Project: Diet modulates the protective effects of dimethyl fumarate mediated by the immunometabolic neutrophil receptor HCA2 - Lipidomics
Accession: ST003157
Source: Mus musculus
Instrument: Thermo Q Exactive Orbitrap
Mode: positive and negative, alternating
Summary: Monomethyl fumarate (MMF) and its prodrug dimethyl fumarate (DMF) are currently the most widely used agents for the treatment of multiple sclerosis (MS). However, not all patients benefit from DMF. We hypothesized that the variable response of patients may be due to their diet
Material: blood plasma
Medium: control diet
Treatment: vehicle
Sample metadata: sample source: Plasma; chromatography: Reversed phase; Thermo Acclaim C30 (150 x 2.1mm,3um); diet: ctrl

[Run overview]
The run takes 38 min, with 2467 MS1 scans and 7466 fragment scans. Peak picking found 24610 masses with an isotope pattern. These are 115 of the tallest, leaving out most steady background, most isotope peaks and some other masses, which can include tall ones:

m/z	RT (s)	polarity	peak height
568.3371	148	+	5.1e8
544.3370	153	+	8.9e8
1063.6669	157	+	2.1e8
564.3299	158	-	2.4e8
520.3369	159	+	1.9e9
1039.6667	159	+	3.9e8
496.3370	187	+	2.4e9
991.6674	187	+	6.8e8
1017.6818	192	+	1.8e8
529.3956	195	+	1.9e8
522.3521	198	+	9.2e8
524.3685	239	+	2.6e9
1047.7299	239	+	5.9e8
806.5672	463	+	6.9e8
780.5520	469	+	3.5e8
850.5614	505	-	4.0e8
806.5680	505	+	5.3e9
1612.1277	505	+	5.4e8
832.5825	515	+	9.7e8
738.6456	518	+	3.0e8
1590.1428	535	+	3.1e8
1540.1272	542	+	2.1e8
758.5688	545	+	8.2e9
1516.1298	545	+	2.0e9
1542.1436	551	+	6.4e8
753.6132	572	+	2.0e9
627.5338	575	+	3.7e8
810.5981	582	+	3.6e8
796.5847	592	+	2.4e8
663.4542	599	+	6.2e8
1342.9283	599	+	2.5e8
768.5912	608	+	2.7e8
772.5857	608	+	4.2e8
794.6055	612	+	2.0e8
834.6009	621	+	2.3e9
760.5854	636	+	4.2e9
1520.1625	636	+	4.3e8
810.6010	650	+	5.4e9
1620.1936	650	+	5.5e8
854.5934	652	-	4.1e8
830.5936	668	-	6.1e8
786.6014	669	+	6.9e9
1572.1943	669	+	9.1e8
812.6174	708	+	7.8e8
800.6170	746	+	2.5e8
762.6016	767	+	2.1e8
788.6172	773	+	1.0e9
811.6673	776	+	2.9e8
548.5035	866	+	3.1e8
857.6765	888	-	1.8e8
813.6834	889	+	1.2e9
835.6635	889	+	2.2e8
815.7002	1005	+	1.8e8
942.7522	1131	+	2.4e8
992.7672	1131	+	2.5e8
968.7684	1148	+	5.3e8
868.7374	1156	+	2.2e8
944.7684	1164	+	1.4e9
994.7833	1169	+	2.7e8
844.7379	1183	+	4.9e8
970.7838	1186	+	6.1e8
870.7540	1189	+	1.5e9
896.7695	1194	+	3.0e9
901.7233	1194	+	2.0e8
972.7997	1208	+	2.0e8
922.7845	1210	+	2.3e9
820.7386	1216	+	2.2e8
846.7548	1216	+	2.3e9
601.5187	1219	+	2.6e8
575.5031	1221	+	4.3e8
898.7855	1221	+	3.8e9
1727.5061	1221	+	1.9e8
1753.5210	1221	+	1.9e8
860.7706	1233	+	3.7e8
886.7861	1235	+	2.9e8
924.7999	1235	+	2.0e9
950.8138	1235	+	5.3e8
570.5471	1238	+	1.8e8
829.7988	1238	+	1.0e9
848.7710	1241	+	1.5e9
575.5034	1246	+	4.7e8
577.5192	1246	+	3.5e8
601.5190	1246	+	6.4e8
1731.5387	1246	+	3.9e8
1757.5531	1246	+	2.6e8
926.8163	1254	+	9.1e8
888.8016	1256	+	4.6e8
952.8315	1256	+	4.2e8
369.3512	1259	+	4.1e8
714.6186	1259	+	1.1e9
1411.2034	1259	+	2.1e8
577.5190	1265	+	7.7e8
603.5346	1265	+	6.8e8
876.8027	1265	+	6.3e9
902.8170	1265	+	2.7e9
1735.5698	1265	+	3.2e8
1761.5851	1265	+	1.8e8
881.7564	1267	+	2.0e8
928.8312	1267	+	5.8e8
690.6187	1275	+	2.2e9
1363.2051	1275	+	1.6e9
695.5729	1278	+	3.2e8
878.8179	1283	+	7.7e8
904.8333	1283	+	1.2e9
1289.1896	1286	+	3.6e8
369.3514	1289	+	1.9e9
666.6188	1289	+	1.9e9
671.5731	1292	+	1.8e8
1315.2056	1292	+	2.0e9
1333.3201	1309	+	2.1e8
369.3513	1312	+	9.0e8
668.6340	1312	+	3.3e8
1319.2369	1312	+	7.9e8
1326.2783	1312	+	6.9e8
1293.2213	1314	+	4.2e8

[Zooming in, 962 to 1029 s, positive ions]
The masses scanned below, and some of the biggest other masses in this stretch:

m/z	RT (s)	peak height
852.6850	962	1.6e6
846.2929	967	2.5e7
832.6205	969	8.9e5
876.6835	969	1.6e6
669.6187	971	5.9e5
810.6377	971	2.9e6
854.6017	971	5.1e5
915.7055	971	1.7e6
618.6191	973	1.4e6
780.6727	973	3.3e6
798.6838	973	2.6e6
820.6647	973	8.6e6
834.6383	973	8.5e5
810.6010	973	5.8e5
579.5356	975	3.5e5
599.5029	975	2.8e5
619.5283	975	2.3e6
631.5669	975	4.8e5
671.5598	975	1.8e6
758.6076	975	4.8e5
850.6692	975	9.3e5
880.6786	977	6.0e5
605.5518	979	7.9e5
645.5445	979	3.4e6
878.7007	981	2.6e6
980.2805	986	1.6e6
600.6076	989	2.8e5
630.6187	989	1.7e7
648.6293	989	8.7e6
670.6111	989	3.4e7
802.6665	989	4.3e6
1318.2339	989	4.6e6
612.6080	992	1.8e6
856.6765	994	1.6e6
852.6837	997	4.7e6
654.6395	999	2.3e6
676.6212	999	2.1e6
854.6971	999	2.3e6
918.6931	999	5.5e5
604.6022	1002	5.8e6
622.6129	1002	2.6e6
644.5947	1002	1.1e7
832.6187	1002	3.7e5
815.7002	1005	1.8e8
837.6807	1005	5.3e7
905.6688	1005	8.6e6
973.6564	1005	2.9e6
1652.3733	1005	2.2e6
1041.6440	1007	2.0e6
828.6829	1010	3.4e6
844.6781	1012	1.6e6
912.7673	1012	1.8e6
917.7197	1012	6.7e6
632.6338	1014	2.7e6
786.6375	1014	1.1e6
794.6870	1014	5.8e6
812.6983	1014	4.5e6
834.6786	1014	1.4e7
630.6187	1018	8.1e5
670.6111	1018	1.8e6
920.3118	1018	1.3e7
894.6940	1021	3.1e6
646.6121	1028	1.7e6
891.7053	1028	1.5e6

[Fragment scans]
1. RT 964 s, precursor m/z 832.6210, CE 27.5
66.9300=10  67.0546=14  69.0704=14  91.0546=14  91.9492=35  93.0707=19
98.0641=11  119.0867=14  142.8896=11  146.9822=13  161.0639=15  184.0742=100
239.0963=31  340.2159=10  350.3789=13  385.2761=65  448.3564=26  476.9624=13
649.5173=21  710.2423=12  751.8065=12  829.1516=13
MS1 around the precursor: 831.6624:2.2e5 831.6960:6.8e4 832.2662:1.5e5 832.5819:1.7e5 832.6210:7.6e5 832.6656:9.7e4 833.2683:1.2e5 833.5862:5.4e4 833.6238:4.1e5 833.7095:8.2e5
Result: Tentative composition C49H87NO7P+. Confidence 0.81. Likely class: Glycerophospholipids.
Peak formulas, by exact mass:
67.0546 C5H7+
69.0704 C5H9+
91.0546 C7H7+
93.0707 C7H9+
119.0867 C9H11+
184.0742 C5H15NO4P+
239.0963 C15H13NO2+•
340.2159 C19H33O3P+•
350.3789 C24H48N+
385.2761 C25H37O3+

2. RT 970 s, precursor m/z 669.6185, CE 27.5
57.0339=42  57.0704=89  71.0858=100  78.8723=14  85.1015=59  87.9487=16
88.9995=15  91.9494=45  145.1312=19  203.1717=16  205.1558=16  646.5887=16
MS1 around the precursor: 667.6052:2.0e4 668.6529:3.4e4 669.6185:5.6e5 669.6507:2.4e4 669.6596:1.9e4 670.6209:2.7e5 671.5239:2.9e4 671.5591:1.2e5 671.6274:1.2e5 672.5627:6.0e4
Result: Formula candidates: C45H81O3+ 0.61. Top candidate: [M+H]+ of C45H80O3. Assuming C45H81O3+: fragments: 85.1015 C6H13+, 71.0858 C5H11+, 57.0704 C4H9+, 57.0339 C3H5O+. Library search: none.

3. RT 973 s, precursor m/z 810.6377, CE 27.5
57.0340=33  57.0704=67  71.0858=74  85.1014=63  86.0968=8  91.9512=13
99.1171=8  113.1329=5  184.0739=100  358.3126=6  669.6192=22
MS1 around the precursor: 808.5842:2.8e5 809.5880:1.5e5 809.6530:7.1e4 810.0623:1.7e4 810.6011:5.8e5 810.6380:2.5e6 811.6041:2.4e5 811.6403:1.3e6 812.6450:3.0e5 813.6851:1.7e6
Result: Tentative composition C47H89NO7P+. Confidence 0.72. Likely class: Glycerophospholipids.
Peak formulas, by exact mass:
57.0340 C3H5O+
57.0704 C4H9+
71.0858 C5H11+
85.1014 C6H13+
86.0968 C5H12N+
99.1171 C7H15+
113.1329 C8H17+
184.0739 C5H15NO4P+
358.3126 C24H40NO+
669.6192 C45H81O3+

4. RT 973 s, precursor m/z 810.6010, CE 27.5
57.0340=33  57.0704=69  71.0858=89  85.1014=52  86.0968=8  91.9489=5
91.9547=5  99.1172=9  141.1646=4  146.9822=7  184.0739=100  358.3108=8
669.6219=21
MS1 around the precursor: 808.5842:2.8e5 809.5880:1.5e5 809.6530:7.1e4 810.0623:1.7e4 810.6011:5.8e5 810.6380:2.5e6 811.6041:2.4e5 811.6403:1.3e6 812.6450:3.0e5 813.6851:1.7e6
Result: Ion C46H85NO8P+, likely [M+H]+ of C46H84NO8P; structure open. Confidence 0.92.
Peak formulas, by exact mass:
57.0340 C3H5O+
57.0704 C4H9+
71.0858 C5H11+
85.1014 C6H13+
86.0968 C5H12N+
99.1172 C7H15+
141.1646 C10H21+
184.0739 C5H15NO4P+
358.3108 C24H40NO+
669.6219 C45H81O3+

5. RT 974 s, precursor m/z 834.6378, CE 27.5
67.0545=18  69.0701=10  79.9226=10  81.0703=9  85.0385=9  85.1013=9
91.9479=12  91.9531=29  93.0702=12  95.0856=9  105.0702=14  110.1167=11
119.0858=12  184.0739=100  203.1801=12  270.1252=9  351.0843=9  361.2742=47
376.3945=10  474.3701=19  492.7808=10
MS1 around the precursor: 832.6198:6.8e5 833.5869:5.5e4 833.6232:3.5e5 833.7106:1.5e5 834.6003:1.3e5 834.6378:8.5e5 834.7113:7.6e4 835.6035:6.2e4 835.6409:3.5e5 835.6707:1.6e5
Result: Tentative composition C49H89NO7P+. Confidence 0.63.
Peak formulas, by exact mass:
67.0545 C5H7+
69.0701 C5H9+
81.0703 C6H9+
85.1013 C6H13+
93.0702 C7H9+
95.0856 C7H11+
105.0702 C8H9+
119.0858 C9H11+
184.0739 C5H15NO4P+
203.1801 C15H23+
270.1252 C13H21NO3P+
361.2742 C23H37O3+
376.3945 C26H50N+
474.3701 C26H53NO4P+

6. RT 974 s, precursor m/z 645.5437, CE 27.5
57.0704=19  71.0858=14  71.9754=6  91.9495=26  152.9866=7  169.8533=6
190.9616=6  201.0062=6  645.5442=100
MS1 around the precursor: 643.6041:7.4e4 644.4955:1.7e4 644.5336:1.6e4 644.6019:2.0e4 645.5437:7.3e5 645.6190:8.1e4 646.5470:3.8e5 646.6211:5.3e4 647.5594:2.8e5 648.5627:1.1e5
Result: Fragments with one fitting formula: 71.0858 C5H11+, 57.0704 C4H9+. No formula scored well. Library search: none.

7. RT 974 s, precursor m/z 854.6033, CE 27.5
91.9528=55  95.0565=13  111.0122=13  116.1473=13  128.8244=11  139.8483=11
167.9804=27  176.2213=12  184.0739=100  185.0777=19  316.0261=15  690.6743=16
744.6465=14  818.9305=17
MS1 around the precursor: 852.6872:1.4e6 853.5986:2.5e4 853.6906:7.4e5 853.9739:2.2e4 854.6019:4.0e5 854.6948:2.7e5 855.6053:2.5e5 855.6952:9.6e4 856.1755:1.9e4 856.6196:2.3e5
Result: Elutes with scan 3, and together they fit one molecule, C47H88NO7P, as [M+H]+ there and [M+2Na-H]+ here. From this scan alone: Tentative composition C46H90KNO8P+. Another ion of the same compound would help confirm this.

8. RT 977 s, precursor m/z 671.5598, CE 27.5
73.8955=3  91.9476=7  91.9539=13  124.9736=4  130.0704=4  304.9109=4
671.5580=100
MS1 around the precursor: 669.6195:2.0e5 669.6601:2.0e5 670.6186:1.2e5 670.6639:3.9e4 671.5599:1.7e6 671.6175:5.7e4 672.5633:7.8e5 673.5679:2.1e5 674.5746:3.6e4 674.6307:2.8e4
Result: Reads as inorganic or metal-containing ion. Confidence 0.65.

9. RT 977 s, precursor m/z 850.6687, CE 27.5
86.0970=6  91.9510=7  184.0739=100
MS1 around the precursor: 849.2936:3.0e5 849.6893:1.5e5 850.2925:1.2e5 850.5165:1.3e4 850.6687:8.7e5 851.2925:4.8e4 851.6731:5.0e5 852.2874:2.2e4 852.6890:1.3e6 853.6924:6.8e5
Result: Tentative composition C48H94NNaO7P+. Another ion of the same compound would help confirm this. Confidence 0.81.
Peak formulas, by exact mass:
86.0970 C5H12N+

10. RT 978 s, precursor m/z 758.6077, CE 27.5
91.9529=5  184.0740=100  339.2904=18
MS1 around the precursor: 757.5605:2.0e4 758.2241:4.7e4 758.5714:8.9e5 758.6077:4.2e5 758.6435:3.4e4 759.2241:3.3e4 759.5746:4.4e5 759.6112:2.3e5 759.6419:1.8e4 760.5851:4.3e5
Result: Tentative composition C43H85NO7P+. The spectrum may be mixed.
Peak formulas, by exact mass:
184.0740 C5H15NO4P+
339.2904 C21H39O3+

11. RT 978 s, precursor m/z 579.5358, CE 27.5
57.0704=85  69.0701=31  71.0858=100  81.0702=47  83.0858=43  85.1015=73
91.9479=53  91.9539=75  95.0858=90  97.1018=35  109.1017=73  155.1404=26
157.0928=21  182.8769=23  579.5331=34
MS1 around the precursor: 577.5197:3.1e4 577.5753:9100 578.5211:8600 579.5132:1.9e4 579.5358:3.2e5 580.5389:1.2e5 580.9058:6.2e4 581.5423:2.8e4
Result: Ion C37H71O4+, likely [M+H-H2O]+ of C37H72O5; structure open. Confidence 0.82. Likely class: Glycerolipids.
Peak formulas, by exact mass:
57.0704 C4H9+
69.0701 C5H9+
71.0858 C5H11+
81.0702 C6H9+
83.0858 C6H11+
85.1015 C6H13+
95.0858 C7H11+
97.1018 C7H13+
109.1017 C8H13+
579.5331 C37H71O4+ (precursor)

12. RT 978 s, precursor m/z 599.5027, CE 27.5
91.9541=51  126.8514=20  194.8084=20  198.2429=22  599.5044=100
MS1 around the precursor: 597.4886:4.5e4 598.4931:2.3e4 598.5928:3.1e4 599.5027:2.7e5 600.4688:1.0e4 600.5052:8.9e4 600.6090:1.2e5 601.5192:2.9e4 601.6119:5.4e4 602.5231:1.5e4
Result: Reads as inorganic or metal-containing ion. Confidence 0.65.

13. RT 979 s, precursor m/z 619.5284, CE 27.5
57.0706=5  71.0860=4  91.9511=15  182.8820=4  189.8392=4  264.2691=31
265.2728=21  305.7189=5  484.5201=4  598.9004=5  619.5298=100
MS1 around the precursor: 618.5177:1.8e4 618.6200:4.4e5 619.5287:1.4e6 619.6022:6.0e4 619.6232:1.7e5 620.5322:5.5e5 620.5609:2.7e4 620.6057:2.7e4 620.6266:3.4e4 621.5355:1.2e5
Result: Fragments with one fitting formula: 71.0860 C5H11+, 57.0706 C4H9+. No formula scored well. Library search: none.

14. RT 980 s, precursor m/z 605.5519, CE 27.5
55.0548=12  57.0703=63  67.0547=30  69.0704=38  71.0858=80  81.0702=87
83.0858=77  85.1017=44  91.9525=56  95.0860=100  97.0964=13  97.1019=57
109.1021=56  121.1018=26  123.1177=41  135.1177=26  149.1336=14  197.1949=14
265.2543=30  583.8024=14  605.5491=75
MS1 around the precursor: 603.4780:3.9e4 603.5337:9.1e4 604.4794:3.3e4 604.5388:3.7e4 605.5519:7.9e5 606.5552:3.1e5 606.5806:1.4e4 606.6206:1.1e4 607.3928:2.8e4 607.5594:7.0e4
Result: Ion C39H73O4+, likely [M+H-H2O]+ of C39H74O5; structure open. Confidence 0.93. Likely class: Glycerolipids.
Peak formulas, by exact mass:
55.0548 C4H7+
57.0703 C4H9+
67.0547 C5H7+
69.0704 C5H9+
71.0858 C5H11+
81.0702 C6H9+
83.0858 C6H11+
85.1017 C6H13+
95.0860 C7H11+
97.1019 C7H13+
109.1021 C8H13+
121.1018 C9H13+
123.1177 C9H15+
135.1177 C10H15+
149.1336 C11H17+
265.2543 C18H33O+
605.5491 C39H73O4+ (precursor)

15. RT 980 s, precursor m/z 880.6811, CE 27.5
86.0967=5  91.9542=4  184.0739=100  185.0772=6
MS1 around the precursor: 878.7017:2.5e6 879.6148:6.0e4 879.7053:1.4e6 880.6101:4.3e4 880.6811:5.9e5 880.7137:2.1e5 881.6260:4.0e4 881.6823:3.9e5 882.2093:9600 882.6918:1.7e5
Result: The ion is best explained as C51H95NO8P+.
Peak formulas, by exact mass:
86.0967 C5H12N+
184.0739 C5H15NO4P+

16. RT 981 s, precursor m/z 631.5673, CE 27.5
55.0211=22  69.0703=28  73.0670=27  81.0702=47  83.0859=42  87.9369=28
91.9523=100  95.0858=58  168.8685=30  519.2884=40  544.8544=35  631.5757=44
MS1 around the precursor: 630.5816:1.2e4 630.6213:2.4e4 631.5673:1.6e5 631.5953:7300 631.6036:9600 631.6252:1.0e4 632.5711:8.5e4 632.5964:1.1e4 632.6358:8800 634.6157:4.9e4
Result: Tentative composition C41H75O4+. Much of the strong signal is not assigned to this ion.

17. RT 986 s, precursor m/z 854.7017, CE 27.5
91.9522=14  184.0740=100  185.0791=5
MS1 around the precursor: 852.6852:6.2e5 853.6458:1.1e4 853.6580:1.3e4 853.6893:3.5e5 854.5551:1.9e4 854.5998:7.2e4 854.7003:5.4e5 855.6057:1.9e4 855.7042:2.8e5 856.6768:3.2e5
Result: Lipid: PC O-42:3 (C50H96NO7P, [M+H]+).
Peak formulas, by exact mass:
184.0740 C5H15NO4P+

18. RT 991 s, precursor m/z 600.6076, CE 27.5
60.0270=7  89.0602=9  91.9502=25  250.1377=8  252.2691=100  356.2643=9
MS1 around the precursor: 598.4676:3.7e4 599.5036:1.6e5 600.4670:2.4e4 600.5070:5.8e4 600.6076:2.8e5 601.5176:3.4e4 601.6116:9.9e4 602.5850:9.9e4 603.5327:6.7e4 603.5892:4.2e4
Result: Formula candidates: C41H78NO+ 0.57. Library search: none.

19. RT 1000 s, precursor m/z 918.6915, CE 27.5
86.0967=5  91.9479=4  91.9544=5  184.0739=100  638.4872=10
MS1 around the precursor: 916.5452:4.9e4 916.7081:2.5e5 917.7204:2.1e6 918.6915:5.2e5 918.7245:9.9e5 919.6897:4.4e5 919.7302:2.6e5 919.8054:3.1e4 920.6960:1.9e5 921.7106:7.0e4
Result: Ion C54H97NO8P+, likely [M+H]+ of C54H96NO8P; structure open. Confidence 0.91. Likely class: Glycerophospholipids.
Peak formulas, by exact mass:
86.0967 C5H12N+
184.0739 C5H15NO4P+

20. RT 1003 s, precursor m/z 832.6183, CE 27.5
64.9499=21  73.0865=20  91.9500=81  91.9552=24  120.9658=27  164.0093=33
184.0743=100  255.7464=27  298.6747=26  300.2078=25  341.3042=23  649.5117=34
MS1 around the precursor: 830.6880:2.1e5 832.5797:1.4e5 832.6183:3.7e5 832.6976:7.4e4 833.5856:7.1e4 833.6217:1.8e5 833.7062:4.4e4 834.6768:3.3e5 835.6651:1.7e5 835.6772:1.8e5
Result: Tentative composition C47H88NNaO7P+. Another ion of the same compound would help confirm this. Much of the strong signal is not assigned to this ion.

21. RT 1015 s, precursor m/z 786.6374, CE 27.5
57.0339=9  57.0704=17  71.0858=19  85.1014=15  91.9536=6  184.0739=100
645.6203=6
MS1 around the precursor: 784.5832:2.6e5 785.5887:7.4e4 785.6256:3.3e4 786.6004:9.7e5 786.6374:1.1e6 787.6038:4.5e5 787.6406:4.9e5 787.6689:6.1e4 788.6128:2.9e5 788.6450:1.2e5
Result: Ion formula C45H89NO7P+; adduct and structure open. Confidence 0.97.
Peak formulas, by exact mass:
57.0339 C3H5O+
57.0704 C4H9+
71.0858 C5H11+
85.1014 C6H13+
184.0739 C5H15NO4P+
645.6203 C43H81O3+

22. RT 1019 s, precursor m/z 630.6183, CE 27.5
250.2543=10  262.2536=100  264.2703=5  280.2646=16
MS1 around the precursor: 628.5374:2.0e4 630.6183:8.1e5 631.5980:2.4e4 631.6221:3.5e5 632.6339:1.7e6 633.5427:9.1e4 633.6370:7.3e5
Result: Ion formula C42H80NO2+; adduct and structure open. Confidence 1.00.
Peak formulas, by exact mass:
250.2543 C17H32N+
262.2536 C18H32N+
264.2703 C18H34N+
280.2646 C18H34NO+

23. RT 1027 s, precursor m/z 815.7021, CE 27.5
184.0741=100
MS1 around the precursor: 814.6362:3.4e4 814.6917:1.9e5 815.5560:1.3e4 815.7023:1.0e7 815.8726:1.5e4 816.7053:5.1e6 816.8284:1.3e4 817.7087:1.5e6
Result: Lipid SM 42:1;O2 (C47H95N2O6P, [M+H]+); chains and positions are not fixed. Confidence 0.94.
Peak formulas, by exact mass:
184.0741 C5H15NO4P+

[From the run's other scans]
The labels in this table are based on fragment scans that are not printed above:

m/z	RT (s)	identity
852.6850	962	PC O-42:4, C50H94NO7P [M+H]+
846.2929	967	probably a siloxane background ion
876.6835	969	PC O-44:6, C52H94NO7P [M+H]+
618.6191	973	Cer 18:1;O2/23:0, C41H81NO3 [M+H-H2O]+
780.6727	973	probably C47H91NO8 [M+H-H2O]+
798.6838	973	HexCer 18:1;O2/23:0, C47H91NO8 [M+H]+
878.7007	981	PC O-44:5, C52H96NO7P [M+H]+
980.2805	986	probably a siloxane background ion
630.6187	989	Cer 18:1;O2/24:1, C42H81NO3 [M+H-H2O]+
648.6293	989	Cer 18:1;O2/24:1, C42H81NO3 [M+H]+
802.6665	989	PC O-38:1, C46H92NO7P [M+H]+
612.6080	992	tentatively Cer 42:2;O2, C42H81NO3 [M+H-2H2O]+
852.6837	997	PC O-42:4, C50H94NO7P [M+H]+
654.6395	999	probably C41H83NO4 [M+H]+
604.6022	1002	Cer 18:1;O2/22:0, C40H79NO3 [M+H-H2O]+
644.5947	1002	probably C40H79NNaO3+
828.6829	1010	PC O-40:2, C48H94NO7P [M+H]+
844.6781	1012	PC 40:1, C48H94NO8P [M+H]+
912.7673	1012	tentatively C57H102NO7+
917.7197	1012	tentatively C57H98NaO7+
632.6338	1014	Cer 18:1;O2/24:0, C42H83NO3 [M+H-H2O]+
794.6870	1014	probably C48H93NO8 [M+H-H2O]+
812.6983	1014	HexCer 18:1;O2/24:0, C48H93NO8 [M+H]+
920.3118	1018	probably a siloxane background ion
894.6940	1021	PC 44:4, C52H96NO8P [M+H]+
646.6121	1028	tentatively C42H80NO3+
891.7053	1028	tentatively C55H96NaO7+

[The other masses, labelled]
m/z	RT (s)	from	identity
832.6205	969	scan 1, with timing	tentatively C49H87NO7P+, though it may just be [M+Na]+ of the molecule that gives 810.6377 (tentatively C47H88NO7P)
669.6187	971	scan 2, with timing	probably an in-source fragment of the molecule that gives 810.6377 (tentatively C47H88NO7P)
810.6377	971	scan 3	tentatively C47H89NO7P+, which with 669.6187 fits [M+H]+ of C47H88NO7P
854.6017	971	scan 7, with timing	tentatively C46H90KNO8P+, though it may just be [M+2Na-H]+ of the molecule that gives 810.6377 (tentatively C47H88NO7P)
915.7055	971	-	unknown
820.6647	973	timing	probably [M+Na]+ of the molecule that gives 798.6838 (HexCer 18:1;O2/23:0)
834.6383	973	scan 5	tentatively C49H89NO7P+
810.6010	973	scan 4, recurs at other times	probably C46H84NO8P [M+H]+ (perhaps background, or a peak's tail)
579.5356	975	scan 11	probably C37H72O5 [M+H-H2O]+
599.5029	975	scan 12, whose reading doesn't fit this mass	unknown
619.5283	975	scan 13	unknown
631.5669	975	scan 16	tentatively C41H75O4+ (the spectrum may be mixed)
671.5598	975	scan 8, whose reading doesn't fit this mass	unknown
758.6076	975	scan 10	tentatively C43H85NO7P+ (the spectrum may be mixed)
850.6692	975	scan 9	tentatively C48H94NNaO7P+
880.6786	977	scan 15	C51H95NO8P+
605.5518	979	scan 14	probably C39H74O5 [M+H-H2O]+
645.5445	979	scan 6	unknown
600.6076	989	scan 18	unknown
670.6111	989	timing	probably [M+Na]+ of the molecule that gives 648.6293 (Cer 18:1;O2/24:1)
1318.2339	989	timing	probably [2M+Na]+ of the molecule that gives 648.6293 (Cer 18:1;O2/24:1)
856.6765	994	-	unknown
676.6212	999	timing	probably [M+Na]+ of the molecule that gives 654.6395 (C41H83NO4)
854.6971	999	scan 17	PC O-42:3, C50H96NO7P [M+H]+
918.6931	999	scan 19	probably C54H96NO8P [M+H]+
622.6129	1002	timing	probably [M+H]+ of the molecule that gives 604.6022 (Cer 18:1;O2/22:0)
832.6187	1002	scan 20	tentatively C47H88NNaO7P+ (the spectrum may be mixed)
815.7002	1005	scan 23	SM 42:1;O2, C47H95N2O6P [M+H]+
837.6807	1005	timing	probably [M+Na]+ of the molecule that gives 815.7002 (SM 42:1;O2)
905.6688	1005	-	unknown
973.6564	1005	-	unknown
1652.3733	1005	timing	probably [2M+Na]+ of the molecule that gives 815.7002 (SM 42:1;O2)
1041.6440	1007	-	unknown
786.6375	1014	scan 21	C45H89NO7P+
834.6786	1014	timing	probably [M+Na]+ of the molecule that gives 812.6983 (HexCer 18:1;O2/24:0)
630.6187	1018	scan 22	C42H80NO2+
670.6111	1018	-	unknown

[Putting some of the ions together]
- At 971 s, 2 masses probably come from one molecule, C47H88NO7P: 810.6377 [M+H]+ and 669.6187 fragment.
- At 973 s, 2 masses probably come from one molecule, HexCer 18:1;O2/23:0 (C47H91NO8): 798.6838 [M+H]+ and 820.6647 [M+Na]+.
- At 989 s, 3 masses probably come from one molecule, Cer 18:1;O2/24:1 (C42H81NO3): 648.6293 [M+H]+, 670.6111 [M+Na]+ and 1318.2339 [2M+Na]+.
- At 999 s, 2 masses probably come from one molecule, C41H83NO4: 654.6395 [M+H]+ and 676.6212 [M+Na]+.
- At 1002 s, 2 masses probably come from one molecule, Cer 18:1;O2/22:0 (C40H79NO3): 604.6022 [M+H-H2O]+ and 622.6129 [M+H]+.
- At 1005 s, 3 masses probably come from one molecule, SM 42:1;O2 (C47H95N2O6P): 815.7002 [M+H]+, 837.6807 [M+Na]+ and 1652.3733 [2M+Na]+.
- At 1014 s, 2 masses probably come from one molecule, HexCer 18:1;O2/24:0 (C48H93NO8): 812.6983 [M+H]+ and 834.6786 [M+Na]+.